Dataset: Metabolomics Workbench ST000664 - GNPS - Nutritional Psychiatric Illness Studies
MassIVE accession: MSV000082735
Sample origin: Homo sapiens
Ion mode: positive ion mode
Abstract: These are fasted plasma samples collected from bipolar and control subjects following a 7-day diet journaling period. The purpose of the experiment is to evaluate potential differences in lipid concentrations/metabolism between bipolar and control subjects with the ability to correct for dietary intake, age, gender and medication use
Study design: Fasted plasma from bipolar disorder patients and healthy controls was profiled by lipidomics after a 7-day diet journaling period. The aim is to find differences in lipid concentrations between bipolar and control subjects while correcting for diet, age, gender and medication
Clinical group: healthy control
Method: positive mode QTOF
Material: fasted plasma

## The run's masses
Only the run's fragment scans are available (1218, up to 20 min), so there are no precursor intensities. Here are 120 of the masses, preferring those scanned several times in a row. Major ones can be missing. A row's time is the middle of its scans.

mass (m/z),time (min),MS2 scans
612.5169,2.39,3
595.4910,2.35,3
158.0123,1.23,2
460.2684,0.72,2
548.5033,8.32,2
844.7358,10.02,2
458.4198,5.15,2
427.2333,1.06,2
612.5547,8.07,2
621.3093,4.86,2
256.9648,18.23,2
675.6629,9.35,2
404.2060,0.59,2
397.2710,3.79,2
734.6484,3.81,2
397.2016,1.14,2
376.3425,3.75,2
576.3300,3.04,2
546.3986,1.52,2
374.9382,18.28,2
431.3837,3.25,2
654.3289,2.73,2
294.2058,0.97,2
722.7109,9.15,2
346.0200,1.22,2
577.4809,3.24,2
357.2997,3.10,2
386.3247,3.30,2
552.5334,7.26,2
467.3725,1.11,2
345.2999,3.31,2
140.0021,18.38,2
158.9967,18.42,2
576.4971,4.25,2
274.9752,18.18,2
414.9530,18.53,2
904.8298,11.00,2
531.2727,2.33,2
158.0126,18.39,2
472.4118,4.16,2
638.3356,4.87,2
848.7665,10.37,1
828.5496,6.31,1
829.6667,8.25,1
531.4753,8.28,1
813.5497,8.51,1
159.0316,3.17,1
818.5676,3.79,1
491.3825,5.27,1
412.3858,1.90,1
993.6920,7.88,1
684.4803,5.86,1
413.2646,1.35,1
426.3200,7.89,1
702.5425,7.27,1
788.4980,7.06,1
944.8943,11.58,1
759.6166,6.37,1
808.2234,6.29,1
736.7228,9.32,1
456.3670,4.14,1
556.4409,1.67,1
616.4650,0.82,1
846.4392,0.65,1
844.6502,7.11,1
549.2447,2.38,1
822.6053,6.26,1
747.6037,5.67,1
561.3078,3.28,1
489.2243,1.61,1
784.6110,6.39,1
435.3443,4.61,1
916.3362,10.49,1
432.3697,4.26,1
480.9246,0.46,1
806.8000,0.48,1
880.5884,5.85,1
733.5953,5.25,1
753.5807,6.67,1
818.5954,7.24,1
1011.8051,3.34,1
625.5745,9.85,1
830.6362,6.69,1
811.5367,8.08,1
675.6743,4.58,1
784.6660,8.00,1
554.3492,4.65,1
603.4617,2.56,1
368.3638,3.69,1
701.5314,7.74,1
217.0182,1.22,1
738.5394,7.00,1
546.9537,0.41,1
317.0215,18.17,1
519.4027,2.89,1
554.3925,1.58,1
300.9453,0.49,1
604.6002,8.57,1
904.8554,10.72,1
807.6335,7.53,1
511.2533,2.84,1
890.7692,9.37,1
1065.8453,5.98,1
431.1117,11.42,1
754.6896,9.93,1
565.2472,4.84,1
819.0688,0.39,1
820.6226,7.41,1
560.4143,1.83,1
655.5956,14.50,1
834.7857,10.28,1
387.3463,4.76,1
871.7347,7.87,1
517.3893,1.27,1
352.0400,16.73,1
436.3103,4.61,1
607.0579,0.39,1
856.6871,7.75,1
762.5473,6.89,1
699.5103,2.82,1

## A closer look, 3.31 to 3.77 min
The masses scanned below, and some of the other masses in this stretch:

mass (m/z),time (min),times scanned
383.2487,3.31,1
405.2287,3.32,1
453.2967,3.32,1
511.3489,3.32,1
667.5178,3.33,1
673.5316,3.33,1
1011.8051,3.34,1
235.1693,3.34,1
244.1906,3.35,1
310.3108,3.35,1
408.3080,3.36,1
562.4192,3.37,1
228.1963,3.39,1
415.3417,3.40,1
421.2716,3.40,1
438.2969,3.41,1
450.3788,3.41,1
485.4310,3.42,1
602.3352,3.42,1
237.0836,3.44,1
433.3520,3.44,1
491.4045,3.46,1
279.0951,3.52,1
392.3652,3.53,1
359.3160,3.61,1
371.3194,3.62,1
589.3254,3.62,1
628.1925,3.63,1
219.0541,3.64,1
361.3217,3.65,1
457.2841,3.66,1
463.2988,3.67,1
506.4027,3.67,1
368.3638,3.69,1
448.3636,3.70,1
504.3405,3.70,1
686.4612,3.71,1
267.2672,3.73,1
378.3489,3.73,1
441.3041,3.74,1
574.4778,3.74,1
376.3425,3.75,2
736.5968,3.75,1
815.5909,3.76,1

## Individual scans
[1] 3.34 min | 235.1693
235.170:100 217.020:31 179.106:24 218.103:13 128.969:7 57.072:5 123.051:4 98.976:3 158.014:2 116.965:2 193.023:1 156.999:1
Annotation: Best ion formula, uncertain: C15H23O2+. A better scan would help confirm this.

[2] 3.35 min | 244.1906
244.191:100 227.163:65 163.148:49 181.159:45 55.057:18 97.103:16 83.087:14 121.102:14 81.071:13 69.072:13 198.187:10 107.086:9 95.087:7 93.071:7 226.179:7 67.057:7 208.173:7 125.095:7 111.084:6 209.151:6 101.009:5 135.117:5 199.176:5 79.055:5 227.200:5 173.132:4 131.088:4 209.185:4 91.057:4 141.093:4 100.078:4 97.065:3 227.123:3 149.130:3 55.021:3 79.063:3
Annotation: Ion formula C13H26NO3+; adduct and structure open. A better scan would help confirm this.
Assigned peaks: 79.055: C6H7+; 97.065: C6H9O+; 97.103: C7H13+; 107.086: C8H11+; 121.102: C9H13+; 135.117: C10H15+; 163.148: C12H19+; 173.132: C13H17+; 181.159: C12H21O+; 227.163: C13H23O3+; 244.191: C13H26NO3+ (precursor)

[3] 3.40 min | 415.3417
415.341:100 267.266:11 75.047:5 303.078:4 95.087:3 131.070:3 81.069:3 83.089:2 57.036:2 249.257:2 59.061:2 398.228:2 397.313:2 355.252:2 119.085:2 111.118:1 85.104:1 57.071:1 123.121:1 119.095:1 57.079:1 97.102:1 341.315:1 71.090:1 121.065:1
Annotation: Best ion formula, uncertain: C24H47O5+. A better scan would help confirm this.

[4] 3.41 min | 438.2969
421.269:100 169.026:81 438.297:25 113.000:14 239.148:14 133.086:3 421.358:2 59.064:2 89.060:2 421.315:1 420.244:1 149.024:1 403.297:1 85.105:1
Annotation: Best ion formula, uncertain: C21H45NO6P+. This spectrum alone may not be enough to confirm it.

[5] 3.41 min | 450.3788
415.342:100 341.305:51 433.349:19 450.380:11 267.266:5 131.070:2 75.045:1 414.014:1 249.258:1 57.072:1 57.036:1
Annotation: [M+NH4]+ of C24H48O6; a weak lead is 3-(2,3-Dihydroxypropoxy)-2-hydroxypropyl stearate, CCCCCCCCCCCCCCCCCC(=O)OCC(O)COCC(O)CO or something close to it.
Assigned peaks: 341.305: C21H41O3+; 415.342: C24H47O5+; 450.380: C24H52NO6+ (precursor)

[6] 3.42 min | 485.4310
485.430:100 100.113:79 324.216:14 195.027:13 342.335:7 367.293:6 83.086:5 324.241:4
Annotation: Formula candidates: C28H57N2O4+ 0.21. Low-mass fragments fit 100.113 C6H14N+, 83.086 C6H11+.

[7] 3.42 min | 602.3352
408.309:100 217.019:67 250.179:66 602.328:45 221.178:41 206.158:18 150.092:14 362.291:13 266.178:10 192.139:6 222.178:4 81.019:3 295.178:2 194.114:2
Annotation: Formula candidates: C30H52NO9S+ 0.09. Low-mass fragments fit 150.092 C9H12NO+.

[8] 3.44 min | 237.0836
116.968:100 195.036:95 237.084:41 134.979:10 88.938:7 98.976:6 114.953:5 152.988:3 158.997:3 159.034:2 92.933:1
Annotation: Likely inorganic or metal-containing ion.

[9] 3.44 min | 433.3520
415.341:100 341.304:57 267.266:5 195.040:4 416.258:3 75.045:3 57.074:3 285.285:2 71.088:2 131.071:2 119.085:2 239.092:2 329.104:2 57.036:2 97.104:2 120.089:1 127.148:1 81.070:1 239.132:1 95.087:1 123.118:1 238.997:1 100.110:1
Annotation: Elutes with scan 5, and the two masses fit one molecule, C24H48O6, as [M+NH4]+ there and [M+H]+ here. [M+H]+ of C24H48O6; a weak lead is 3-(2,3-Dihydroxypropoxy)-2-hydroxypropyl stearate, CCCCCCCCCCCCCCCCCC(=O)OCC(O)COCC(O)CO or something close to it. Likely class: Glycerolipids.
Assigned peaks: 341.304: C21H41O3+; 415.341: C24H47O5+

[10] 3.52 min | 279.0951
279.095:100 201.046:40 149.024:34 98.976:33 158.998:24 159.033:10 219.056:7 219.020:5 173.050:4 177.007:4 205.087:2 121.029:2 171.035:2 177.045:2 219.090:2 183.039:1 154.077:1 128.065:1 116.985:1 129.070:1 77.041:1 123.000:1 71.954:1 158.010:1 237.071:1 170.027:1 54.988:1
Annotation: [M+H]+ of C18H15OP: Triphenylphosphine oxide, O=P(c1ccccc1)(c1ccccc1)c1ccccc1, or an isomer much like it.

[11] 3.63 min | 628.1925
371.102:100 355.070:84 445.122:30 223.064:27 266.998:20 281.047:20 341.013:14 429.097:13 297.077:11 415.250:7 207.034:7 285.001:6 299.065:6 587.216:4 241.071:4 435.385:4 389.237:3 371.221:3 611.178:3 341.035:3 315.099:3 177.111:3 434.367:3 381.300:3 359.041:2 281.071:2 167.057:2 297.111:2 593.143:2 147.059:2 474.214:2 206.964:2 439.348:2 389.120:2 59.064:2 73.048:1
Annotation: Likely siloxane background ion.

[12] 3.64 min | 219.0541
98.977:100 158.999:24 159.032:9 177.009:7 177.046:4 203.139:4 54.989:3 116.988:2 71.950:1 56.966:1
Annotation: Likely metal adduct ion.

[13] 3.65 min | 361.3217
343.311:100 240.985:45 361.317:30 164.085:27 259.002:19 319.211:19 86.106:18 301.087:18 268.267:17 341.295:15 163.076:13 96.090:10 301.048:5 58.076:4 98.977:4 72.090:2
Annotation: Best ion formula, uncertain: C21H43O4+. The selected precursor is its M+2 isotope peak.

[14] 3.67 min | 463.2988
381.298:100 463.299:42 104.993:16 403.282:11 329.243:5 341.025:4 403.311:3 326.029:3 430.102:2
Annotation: Formula candidates: C22H43N2O8+ 0.13. Mass differences fit C2H4O2 to 403.282.

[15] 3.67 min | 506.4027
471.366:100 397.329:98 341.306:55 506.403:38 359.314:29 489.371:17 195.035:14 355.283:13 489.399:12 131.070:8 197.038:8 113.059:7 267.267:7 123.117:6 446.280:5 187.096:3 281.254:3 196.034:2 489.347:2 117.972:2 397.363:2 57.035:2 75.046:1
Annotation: Mass differences fit H2O + NH3 to 471.366. Low-mass fragments fit 123.117 C9H15+.

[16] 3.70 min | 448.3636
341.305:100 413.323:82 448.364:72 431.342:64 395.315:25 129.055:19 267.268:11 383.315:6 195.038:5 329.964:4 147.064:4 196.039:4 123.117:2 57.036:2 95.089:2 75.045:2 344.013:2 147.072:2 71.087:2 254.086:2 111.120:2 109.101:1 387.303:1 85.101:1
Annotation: Best ion formula, uncertain: C24H50NO6+.
Assigned peaks: 129.055: C6H9O3+; 267.268: C18H35O+; 341.305: C21H41O3+; 383.315: C23H43O4+; 395.315: C24H43O4+; 448.364: C24H50NO6+ (precursor)

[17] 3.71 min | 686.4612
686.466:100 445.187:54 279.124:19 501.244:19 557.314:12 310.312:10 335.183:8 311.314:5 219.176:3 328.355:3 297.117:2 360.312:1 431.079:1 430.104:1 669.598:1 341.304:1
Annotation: C40H64NO8+; most likely C40H60O8 as [M+NH4]+. No structure assigned.
Assigned peaks: 219.176: C15H23O+; 279.124: C15H19O5+; 310.312: C20H40NO+; 445.187: C24H29O8+; 557.314: C32H45O8+; 686.466: C40H64NO8+ (precursor)
Structure candidates for C40H60O8 [M+NH4]+, most likely first: 17% CC(C)(C)c1cc(CCC(=O)OCC2(COC(=O)CCc3cc(C(C)(C)C)c(O)c(C(C)(C)C)c3)COCOC2)cc(C(C)(C)C)c1O (in silico); 83% not listed

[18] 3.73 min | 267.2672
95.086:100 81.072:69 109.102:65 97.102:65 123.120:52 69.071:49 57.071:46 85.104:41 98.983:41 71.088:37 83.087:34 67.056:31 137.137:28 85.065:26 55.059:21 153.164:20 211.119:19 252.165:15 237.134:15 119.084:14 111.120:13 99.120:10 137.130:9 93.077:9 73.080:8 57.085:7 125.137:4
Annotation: Low-mass fragments fit 153.164 C11H21+, 97.102 C7H13+, 95.086 C7H11+.

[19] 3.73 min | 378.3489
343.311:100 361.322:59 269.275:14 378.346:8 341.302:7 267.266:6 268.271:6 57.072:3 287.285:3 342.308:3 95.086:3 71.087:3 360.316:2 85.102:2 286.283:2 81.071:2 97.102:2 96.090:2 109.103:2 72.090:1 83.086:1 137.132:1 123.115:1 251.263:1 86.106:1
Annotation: Formula candidates: C23H44N3O+ 0.67. Top candidate: [M+H]+ of C23H43N3O. Under C23H44N3O+: fragment formulas: 361.322 C23H41N2O+, 343.311 C23H39N2+.

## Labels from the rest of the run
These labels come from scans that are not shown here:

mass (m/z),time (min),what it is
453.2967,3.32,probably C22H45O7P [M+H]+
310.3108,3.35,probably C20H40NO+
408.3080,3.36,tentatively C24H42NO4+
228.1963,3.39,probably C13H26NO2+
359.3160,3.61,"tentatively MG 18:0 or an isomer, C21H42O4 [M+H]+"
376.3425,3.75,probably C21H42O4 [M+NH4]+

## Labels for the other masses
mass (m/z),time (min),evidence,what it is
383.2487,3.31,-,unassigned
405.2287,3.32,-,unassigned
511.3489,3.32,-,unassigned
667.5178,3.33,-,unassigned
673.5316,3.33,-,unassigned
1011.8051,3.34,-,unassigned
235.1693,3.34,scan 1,tentatively C15H23O2+
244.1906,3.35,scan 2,probably C13H26NO3+
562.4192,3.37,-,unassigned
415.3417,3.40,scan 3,tentatively C24H47O5+
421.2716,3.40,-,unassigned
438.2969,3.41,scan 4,tentatively C21H45NO6P+
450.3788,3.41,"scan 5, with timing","probably [M+NH4]+ of the molecule that gives 433.3520 (C24H48O6), usually a lab contaminant"
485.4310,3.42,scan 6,unassigned
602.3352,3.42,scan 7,unassigned
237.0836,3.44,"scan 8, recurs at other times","probably an inorganic or metal-containing ion (perhaps background, or a peak's tail)"
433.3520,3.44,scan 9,"tentatively 3-(2,3-Dihydroxypropoxy)-2-hydroxypropyl stearate or an isomer, C24H48O6 [M+H]+, usually a lab contaminant"
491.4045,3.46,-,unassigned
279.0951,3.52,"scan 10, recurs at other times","likely Triphenylphosphine oxide or an isomer, C18H15OP [M+H]+, usually a lab contaminant (perhaps background, or a peak's tail)"
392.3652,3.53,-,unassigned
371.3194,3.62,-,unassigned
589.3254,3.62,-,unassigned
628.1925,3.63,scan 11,probably a siloxane background ion
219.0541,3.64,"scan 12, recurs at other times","probably a metal adduct ion (perhaps background, or a peak's tail)"
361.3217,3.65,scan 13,perhaps an isotope peak of C21H43O4+
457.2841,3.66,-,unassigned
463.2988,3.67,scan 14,unassigned
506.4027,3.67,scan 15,unassigned
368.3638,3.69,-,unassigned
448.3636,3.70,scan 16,tentatively C24H50NO6+
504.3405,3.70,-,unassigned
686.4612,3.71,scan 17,probably C40H60O8 [M+NH4]+
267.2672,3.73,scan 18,unassigned
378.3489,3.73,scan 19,unassigned
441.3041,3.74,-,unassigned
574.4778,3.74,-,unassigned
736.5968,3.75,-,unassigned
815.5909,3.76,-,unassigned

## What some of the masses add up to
- At 3.44 min, 2 masses probably come from one molecule, tentatively 3-(2,3-Dihydroxypropoxy)-2-hydroxypropyl stearate or an isomer (C24H48O6), usually a lab contaminant: 433.3520 [M+H]+ and 450.3788 [M+NH4]+.